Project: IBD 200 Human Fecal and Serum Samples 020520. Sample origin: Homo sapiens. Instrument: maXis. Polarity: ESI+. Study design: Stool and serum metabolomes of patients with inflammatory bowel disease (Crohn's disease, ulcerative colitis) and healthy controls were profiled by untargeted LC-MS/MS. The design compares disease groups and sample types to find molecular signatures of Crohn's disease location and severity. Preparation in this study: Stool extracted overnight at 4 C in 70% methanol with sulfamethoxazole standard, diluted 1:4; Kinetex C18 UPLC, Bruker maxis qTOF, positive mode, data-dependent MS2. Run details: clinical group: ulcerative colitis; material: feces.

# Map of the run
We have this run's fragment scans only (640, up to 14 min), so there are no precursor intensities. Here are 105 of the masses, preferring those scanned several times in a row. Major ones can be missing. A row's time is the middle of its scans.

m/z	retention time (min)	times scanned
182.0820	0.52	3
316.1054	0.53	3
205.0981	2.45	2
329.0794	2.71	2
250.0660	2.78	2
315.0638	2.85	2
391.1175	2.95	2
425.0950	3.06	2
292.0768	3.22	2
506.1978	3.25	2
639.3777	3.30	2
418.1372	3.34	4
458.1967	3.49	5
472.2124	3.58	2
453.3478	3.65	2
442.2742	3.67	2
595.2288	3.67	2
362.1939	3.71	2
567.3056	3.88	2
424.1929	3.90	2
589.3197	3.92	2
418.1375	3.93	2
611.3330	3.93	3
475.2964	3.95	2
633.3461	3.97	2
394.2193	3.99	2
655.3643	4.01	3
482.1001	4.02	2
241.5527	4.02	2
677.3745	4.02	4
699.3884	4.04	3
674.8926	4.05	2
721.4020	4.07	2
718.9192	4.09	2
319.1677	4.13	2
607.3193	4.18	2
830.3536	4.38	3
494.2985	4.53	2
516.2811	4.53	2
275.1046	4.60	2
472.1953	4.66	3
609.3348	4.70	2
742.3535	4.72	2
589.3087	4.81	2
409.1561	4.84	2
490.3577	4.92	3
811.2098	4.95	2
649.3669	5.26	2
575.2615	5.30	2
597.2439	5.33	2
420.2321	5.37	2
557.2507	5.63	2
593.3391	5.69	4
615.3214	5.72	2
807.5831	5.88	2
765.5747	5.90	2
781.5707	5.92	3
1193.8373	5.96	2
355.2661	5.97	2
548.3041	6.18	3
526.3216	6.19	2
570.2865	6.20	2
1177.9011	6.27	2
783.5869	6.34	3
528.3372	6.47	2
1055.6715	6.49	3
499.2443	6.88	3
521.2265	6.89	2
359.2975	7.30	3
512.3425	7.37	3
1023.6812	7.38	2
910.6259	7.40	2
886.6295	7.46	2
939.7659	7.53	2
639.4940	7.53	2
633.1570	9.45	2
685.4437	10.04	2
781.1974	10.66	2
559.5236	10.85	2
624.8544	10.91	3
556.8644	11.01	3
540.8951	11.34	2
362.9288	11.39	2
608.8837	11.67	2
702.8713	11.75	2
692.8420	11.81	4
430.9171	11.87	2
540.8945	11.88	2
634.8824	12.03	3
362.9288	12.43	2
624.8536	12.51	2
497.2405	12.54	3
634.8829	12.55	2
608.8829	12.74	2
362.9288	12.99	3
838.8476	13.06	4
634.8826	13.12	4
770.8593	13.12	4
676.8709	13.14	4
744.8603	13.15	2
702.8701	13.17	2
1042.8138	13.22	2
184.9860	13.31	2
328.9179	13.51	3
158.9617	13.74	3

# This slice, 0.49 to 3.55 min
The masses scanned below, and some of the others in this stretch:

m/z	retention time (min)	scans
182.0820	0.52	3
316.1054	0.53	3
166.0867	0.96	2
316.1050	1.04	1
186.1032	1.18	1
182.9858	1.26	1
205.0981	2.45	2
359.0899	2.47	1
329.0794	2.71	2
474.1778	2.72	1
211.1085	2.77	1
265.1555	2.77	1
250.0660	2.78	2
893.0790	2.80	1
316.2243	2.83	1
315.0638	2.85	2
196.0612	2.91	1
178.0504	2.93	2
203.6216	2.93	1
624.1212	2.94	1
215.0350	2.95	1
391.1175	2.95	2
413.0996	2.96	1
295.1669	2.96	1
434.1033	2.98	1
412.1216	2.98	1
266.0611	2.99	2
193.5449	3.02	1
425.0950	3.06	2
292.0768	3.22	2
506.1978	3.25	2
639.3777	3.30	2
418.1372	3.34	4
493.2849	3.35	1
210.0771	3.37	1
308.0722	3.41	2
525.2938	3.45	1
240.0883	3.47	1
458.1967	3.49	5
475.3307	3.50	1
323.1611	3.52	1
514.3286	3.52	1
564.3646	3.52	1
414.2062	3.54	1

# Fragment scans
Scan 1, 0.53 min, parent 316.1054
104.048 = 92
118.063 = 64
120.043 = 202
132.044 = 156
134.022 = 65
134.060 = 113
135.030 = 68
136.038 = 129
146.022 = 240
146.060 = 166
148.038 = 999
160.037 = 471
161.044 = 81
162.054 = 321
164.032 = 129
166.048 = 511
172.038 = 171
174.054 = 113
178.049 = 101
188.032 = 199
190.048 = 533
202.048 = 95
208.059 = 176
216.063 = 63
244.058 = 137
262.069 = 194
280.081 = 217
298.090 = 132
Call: Likely formula C13H17NO8 ([M+H]+, ion C13H18NO8+).
Ranked candidates for C13H17NO8 [M+H]+:
11% O=C(O)c1cccc(O)c1NCC(=O)C(O)C(O)C(O)CO (in silico)
4% O=C(O)c1cccc(O)c1NCC1(O)OC(CO)C(O)C1O (in silico)
85% none of these
Peak assignments:
m/z 298.090 C13H16NO7+
m/z 262.069 C13H12NO5+
m/z 244.058 C13H10NO4+
m/z 216.063 C12H10NO3+
m/z 208.059 C10H10NO4+
m/z 202.048 C11H8NO3+
m/z 190.048 C10H8NO3+
m/z 188.032 C10H6NO3+
m/z 174.054 C10H8NO2+
m/z 172.038 C10H6NO2+
m/z 166.048 C8H8NO3+
m/z 164.032 C8H6NO3+
m/z 162.054 C9H8NO2+
m/z 161.044 C6H9O5+
m/z 160.037 C9H6NO2+
m/z 148.038 C8H6NO2+
m/z 146.060 C9H8NO+
m/z 136.038 C7H6NO2+
m/z 134.022 C7H4NO2+
m/z 132.044 C8H6NO+
m/z 120.043 C7H6NO+
m/z 104.048 C7H6N+

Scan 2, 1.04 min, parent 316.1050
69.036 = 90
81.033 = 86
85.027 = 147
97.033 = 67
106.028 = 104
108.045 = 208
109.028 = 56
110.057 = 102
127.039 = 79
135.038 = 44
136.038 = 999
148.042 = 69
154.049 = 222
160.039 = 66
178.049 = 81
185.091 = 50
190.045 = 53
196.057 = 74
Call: Likely formula C13H17NO8 ([M+H]+, ion C13H18NO8+).
Ranked candidates for C13H17NO8 [M+H]+:
17% O=C(O)c1cc(NC2OC(CO)C(O)C(O)C2O)ccc1O
4% O=C(O)c1cccc(O)c1NC1OC(CO)C(O)C(O)C1O (in silico)
79% none of these
Peak assignments:
m/z 178.049 C9H8NO3+
m/z 154.049 C7H8NO3+
m/z 136.038 C7H6NO2+
m/z 109.028 C6H5O2+
m/z 106.028 C6H4NO+
m/z 85.027 C4H5O2+
m/z 81.033 C5H5O+

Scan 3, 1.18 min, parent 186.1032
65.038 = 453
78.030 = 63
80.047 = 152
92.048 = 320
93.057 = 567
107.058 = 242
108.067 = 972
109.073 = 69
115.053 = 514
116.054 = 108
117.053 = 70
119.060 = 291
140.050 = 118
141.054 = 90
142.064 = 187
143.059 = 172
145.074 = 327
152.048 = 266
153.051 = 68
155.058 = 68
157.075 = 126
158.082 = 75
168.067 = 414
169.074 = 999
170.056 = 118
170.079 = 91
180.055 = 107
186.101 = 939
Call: Ion formula C11H12N3+; adduct and structure open.
Peak assignments:
m/z 186.101 C11H12N3+ (precursor)
m/z 169.074 C11H9N2+
m/z 168.067 C11H8N2+•
m/z 157.075 C10H9N2+
m/z 145.074 C9H9N2+
m/z 143.059 C9H7N2+
m/z 142.064 C10H8N+
m/z 119.060 C7H7N2+
m/z 115.053 C9H7+
m/z 108.067 C6H8N2+•
m/z 107.058 C6H7N2+
m/z 93.057 C6H7N+•
m/z 92.048 C6H6N+
m/z 65.038 C5H5+

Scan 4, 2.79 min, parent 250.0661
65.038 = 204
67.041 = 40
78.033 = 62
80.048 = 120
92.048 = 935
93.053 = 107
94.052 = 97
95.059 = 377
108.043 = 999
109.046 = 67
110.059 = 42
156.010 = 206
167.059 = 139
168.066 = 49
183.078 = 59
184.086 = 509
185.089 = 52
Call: Putatively Sulfapyridine (C11H11N3O2S, [M+H]+): Nc1ccc(S(=O)(=O)Nc2ccccn2)cc1.
Peak assignments:
m/z 184.086 C11H10N3+
m/z 167.059 C11H7N2+
m/z 156.010 C6H6NO2S+ (piece *S(=O)(=O)c1ccc(N)cc1)
m/z 110.059 C6H8NO+
m/z 108.043 C6H6NO+
m/z 95.059 C5H7N2+ (piece *Nc1ccccn1)
m/z 92.048 C6H6N+ (piece *c1ccc(N)cc1)
m/z 80.048 C5H6N+ (piece *c1ccccn1)
m/z 65.038 C5H5+

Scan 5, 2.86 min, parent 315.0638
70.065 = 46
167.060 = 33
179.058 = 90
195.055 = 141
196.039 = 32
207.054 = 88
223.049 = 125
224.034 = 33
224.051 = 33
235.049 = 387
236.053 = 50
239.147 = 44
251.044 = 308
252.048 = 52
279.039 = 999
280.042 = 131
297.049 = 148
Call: Ion formula probably C15H11N2O6+. The call may need more than this one scan.

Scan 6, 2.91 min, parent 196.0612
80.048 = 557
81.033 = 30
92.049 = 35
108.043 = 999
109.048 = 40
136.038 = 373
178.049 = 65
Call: Ion formula C9H10NO4+; adduct and structure open. Class: Benzene and substituted derivatives.
Peak assignments:
m/z 178.049 C9H8NO3+
m/z 136.038 C7H6NO2+
m/z 108.043 C6H6NO+
m/z 80.048 C5H6N+

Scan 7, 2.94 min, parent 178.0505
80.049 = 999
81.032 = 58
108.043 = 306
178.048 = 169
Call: Ion formula C9H8NO3+; adduct and structure open.
Peak assignments:
m/z 178.048 C9H8NO3+ (precursor)
m/z 108.043 C6H6NO+
m/z 81.032 C5H5O+
m/z 80.049 C5H6N+

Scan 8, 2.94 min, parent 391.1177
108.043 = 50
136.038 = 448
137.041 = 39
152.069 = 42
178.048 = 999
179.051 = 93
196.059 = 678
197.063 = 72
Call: Ion formula C18H19N2O8+; adduct and structure open. Class: Benzene and substituted derivatives.
Peak assignments:
m/z 196.059 C9H10NO4+
m/z 178.048 C9H8NO3+
m/z 152.069 C8H10NO2+
m/z 136.038 C7H6NO2+
m/z 108.043 C6H6NO+

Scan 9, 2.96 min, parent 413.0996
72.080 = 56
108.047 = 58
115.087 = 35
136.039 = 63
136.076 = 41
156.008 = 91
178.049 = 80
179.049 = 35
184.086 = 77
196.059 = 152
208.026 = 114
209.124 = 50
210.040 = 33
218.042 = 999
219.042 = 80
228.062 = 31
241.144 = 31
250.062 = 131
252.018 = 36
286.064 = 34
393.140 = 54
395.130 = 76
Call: Ion formula C18H18N2NaO8+; adduct and structure open. This scan alone may not settle the call.
Peak assignments:
m/z 218.042 C11H8NO4+
m/z 196.059 C9H10NO4+
m/z 178.049 C9H8NO3+
m/z 72.080 C4H10N+

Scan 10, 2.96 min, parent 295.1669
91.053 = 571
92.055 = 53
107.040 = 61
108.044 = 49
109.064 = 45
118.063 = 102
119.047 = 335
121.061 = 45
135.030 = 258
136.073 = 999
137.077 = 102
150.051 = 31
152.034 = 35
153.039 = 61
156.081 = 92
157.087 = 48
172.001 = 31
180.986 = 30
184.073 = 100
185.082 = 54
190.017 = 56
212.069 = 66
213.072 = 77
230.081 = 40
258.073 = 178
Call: Likely formula C15H22N2O4 ([M+H]+, ion C15H23N2O4+).
Peak assignments:
m/z 136.073 C8H10NO+
m/z 135.030 C7H5NO2+•
m/z 119.047 C8H7O+
m/z 118.063 C8H8N+
m/z 109.064 C7H9O+
m/z 108.044 C6H6NO+
m/z 91.053 C7H7+

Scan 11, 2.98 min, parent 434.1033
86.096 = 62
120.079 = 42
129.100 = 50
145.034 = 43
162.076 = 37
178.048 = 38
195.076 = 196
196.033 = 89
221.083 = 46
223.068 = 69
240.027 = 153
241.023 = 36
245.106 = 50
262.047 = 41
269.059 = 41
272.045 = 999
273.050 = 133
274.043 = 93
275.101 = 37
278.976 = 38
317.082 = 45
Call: Likely formula C17H21N3O7S ([M+Na]+, ion C17H21N3NaO7S+). This ion alone may not settle the call.
Peak assignments:
m/z 274.043 C12H8N3O5+
m/z 269.059 C14H14NaO2S+
m/z 245.106 C12H18N2NaS+
m/z 223.068 C8H12N2NaO4+
m/z 221.083 C9H17O4S+
m/z 196.033 C7H6N3O4+
m/z 195.076 C12H12NaO+
m/z 129.100 C6H13N2O+
m/z 120.079 C8H10N+
m/z 86.096 C5H12N+

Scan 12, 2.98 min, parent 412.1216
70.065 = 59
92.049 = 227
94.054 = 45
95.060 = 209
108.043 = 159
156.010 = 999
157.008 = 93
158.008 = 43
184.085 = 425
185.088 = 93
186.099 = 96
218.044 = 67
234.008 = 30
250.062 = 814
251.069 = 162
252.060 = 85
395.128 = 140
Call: Elutes with scan 11, and the two masses fit one molecule, C17H21N3O7S, as [M+Na]+ there and [M+H]+ here. That would make the ion C17H22N3O7S+.
Ranked candidates for C17H21N3O7S [M+H]+:
25% O=S(=O)(Nc1ccccn1)c1ccc(NC2OC(CO)C(O)C(O)C2O)cc1
5% Nc1ccc(S(=O)(=O)N(c2ccccn2)C2OC(CO)C(O)C(O)C2O)cc1 (in silico)
70% none of these
Peak assignments:
m/z 251.069 C11H13N3O2S+•
m/z 250.062 C11H12N3O2S+
m/z 218.044 C11H8NO4+
m/z 184.085 C11H10N3+
m/z 158.008 C5H4NO5+
m/z 156.010 C6H6NO2S+
m/z 108.043 C6H6NO+
m/z 95.060 C5H7N2+
m/z 92.049 C6H6N+
m/z 70.065 C4H8N+

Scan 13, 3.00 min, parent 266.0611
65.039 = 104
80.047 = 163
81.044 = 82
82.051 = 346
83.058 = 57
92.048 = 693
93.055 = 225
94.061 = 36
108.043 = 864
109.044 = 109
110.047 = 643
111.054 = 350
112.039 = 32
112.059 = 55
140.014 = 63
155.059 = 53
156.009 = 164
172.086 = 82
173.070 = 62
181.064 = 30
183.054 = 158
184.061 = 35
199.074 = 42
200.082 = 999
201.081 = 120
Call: Likely formula C11H11N3O3S ([M+H]+, ion C11H12N3O3S+).
Ranked candidates for C11H11N3O3S [M+H]+:
33% 5-Hydroxysulfapyridine, Nc1ccc(S(=O)(=O)Nc2ccc(O)cn2)cc1
5% Nc1ccc(S(=O)(=O)Nc2ncccc2O)cc1 (in silico)
62% none of these
Peak assignments:
m/z 183.054 C11H7N2O+
m/z 173.070 C10H9N2O+
m/z 156.009 C6H6NO2S+
m/z 155.059 C10H7N2+
m/z 111.054 C5H7N2O+
m/z 110.047 C5H6N2O+•
m/z 108.043 C6H6NO+
m/z 92.048 C6H6N+
m/z 81.044 C4H5N2+
m/z 65.039 C5H5+

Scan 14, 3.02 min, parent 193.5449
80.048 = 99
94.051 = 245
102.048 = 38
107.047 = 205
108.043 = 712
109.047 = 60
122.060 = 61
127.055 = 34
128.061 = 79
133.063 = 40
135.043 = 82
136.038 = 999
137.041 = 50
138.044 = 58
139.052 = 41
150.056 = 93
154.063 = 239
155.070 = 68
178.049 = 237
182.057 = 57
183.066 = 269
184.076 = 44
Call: No annotation.

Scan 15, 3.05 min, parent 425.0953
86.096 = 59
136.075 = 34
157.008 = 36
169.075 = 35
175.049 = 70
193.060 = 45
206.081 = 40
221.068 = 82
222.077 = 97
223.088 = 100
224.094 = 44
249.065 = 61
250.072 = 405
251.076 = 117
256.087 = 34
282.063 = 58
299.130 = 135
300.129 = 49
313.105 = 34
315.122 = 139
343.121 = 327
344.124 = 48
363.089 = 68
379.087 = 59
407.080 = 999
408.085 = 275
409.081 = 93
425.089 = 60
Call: Likely formula C20H16N4O5S ([M+H]+, ion C20H17N4O5S+).

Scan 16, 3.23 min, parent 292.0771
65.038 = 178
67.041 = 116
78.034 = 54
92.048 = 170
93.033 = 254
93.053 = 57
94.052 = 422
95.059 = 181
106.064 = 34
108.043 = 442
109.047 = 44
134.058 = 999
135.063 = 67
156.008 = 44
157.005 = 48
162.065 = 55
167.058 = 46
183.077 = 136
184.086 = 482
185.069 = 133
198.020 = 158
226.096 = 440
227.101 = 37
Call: [M+H]+ of C13H13N3O3S, probably CC(=O)Nc1ccc(S(=O)(=O)Nc2ccccn2)cc1. Class: Benzene and substituted derivatives.
Ranked candidates for C13H13N3O3S [M+H]+:
80% CC(=O)Nc1ccc(S(=O)(=O)Nc2ccccn2)cc1
20% none of these
Peak assignments:
m/z 226.096 C13H12N3O+
m/z 198.020 C8H8NO3S+ (piece *S(=O)(=O)c1ccc(NC(C)=O)cc1)
m/z 185.069 C11H9N2O+
m/z 184.086 C11H10N3+
m/z 183.077 C11H9N3+•
m/z 167.058 C11H7N2+
m/z 162.065 C8H8N3O+
m/z 157.005 C5H5N2O2S+ (piece *S(=O)(=O)Nc1ccccn1)
m/z 134.058 C8H8NO+ (piece *c1ccc(NC(C)=O)cc1)
m/z 108.043 C6H6NO+
m/z 95.059 C5H7N2+ (piece *Nc1ccccn1)
m/z 94.052 C5H6N2+•
m/z 93.033 C6H5O+
m/z 92.048 C6H6N+
m/z 78.034 C5H4N+ (piece *c1ccccn1)
m/z 65.038 C5H5+

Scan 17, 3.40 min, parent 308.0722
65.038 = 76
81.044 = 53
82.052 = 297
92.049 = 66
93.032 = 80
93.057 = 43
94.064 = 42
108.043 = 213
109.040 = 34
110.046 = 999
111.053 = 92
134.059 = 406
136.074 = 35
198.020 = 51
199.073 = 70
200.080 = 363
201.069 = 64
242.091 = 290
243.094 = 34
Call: Tentatively N-[4-[(3-hydroxy-2-pyridinyl)sulfamoyl]phenyl]acetamide, CC(=O)Nc1ccc(S(=O)(=O)Nc2ncccc2O)cc1 (C13H13N3O4S, [M+H]+).
Ranked candidates for C13H13N3O4S [M+H]+:
62% N-[4-[(3-hydroxy-2-pyridinyl)sulfamoyl]phenyl]acetamide, CC(=O)Nc1ccc(S(=O)(=O)Nc2ncccc2O)cc1
8% N-[4-[(5-hydroxy-2-pyridinyl)sulfamoyl]phenyl]acetamide, CC(=O)Nc1ccc(S(=O)(=O)Nc2ccc(O)cn2)cc1
30% none of these
Peak assignments:
m/z 200.080 C11H10N3O+
m/z 198.020 C8H8NO3S+
m/z 134.059 C8H8NO+
m/z 110.046 C5H6N2O+•
m/z 108.043 C6H6NO+
m/z 94.064 C6H8N+
m/z 93.032 C6H5O+
m/z 92.049 C6H6N+
m/z 81.044 C4H5N2+
m/z 65.038 C5H5+

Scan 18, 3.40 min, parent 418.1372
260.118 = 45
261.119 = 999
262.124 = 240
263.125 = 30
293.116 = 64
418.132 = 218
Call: Ion formula probably C22H20N5O2S+.
Peak assignments:
m/z 418.132 C22H20N5O2S+ (precursor)
m/z 261.119 C12H15N5O2+•

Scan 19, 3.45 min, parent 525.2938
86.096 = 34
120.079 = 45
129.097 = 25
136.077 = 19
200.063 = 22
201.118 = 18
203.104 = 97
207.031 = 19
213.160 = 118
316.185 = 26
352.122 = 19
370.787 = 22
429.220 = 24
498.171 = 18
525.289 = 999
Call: By mass alone: 120.079 C8H10N+, 86.096 C5H12N+.

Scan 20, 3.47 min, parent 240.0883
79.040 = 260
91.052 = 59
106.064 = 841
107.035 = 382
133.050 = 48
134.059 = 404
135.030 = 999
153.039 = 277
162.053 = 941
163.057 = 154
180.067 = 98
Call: Likely formula C11H13NO5 ([M+H]+, ion C11H14NO5+). Class: Carboxylic acids and derivatives.
Peak assignments:
m/z 162.053 C9H8NO2+
m/z 135.030 C7H5NO2+•
m/z 134.059 C8H8NO+
m/z 107.035 C6H5NO+•
m/z 106.064 C7H8N+
m/z 79.040 C5H5N+•

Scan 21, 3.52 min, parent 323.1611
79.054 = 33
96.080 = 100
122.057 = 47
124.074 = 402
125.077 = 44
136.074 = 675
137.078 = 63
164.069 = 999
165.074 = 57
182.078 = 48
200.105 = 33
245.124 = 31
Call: Ion formula C16H23N2O5+; adduct and structure open.
Peak assignments:
m/z 164.069 C9H10NO2+
m/z 136.074 C8H10NO+
m/z 124.074 C7H10NO+
m/z 96.080 C6H10N+

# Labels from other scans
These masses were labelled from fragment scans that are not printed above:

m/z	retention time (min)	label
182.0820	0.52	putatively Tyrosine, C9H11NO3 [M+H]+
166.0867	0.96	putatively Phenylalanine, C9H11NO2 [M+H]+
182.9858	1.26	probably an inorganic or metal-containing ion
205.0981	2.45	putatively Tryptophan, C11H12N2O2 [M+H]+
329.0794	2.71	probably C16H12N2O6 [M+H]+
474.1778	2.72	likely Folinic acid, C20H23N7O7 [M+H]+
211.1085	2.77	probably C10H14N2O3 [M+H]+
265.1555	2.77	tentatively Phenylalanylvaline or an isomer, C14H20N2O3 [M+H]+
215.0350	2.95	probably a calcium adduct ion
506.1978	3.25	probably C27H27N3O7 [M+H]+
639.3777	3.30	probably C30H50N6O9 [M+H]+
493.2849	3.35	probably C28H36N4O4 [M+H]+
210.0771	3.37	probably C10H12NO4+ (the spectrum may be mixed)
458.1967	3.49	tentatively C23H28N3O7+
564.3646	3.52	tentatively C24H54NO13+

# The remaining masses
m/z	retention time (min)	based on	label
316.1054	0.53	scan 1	probably C13H17NO8 [M+H]+
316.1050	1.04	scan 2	probably C13H17NO8 [M+H]+
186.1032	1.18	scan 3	C11H12N3+
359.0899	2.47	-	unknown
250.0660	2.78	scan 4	putatively Sulfapyridine, C11H11N3O2S [M+H]+, often an added standard
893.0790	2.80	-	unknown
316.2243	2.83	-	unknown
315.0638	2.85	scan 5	tentatively C15H11N2O6+
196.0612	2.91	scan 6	C9H10NO4+
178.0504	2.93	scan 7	C9H8NO3+
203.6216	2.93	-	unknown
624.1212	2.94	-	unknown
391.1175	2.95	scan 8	C18H19N2O8+
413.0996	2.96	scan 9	probably C18H18N2NaO8+
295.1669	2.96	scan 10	probably C15H22N2O4 [M+H]+
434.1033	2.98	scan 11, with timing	probably [M+Na]+ of the molecule that gives 412.1216 (C17H21N3O7S)
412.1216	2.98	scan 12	probably C17H21N3O7S [M+H]+
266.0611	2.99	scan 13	probably C11H11N3O3S [M+H]+
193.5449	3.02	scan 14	unknown
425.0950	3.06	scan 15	probably C20H16N4O5S [M+H]+
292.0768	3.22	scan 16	likely CC(=O)Nc1ccc(S(=O)(=O)Nc2ccccn2)cc1, C13H13N3O3S [M+H]+
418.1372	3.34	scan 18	tentatively C22H20N5O2S+
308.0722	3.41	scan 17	tentatively N-[4-[(3-hydroxy-2-pyridinyl)sulfamoyl]phenyl]acetamide, C13H13N3O4S [M+H]+
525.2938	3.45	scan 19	unknown
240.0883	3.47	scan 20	probably C11H13NO5 [M+H]+
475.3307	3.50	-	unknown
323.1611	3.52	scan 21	C16H23N2O5+
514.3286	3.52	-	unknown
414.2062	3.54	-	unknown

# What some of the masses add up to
- At 2.98 min, 2 masses probably come from one molecule, C17H21N3O7S: 412.1216 [M+H]+ and 434.1033 [M+Na]+.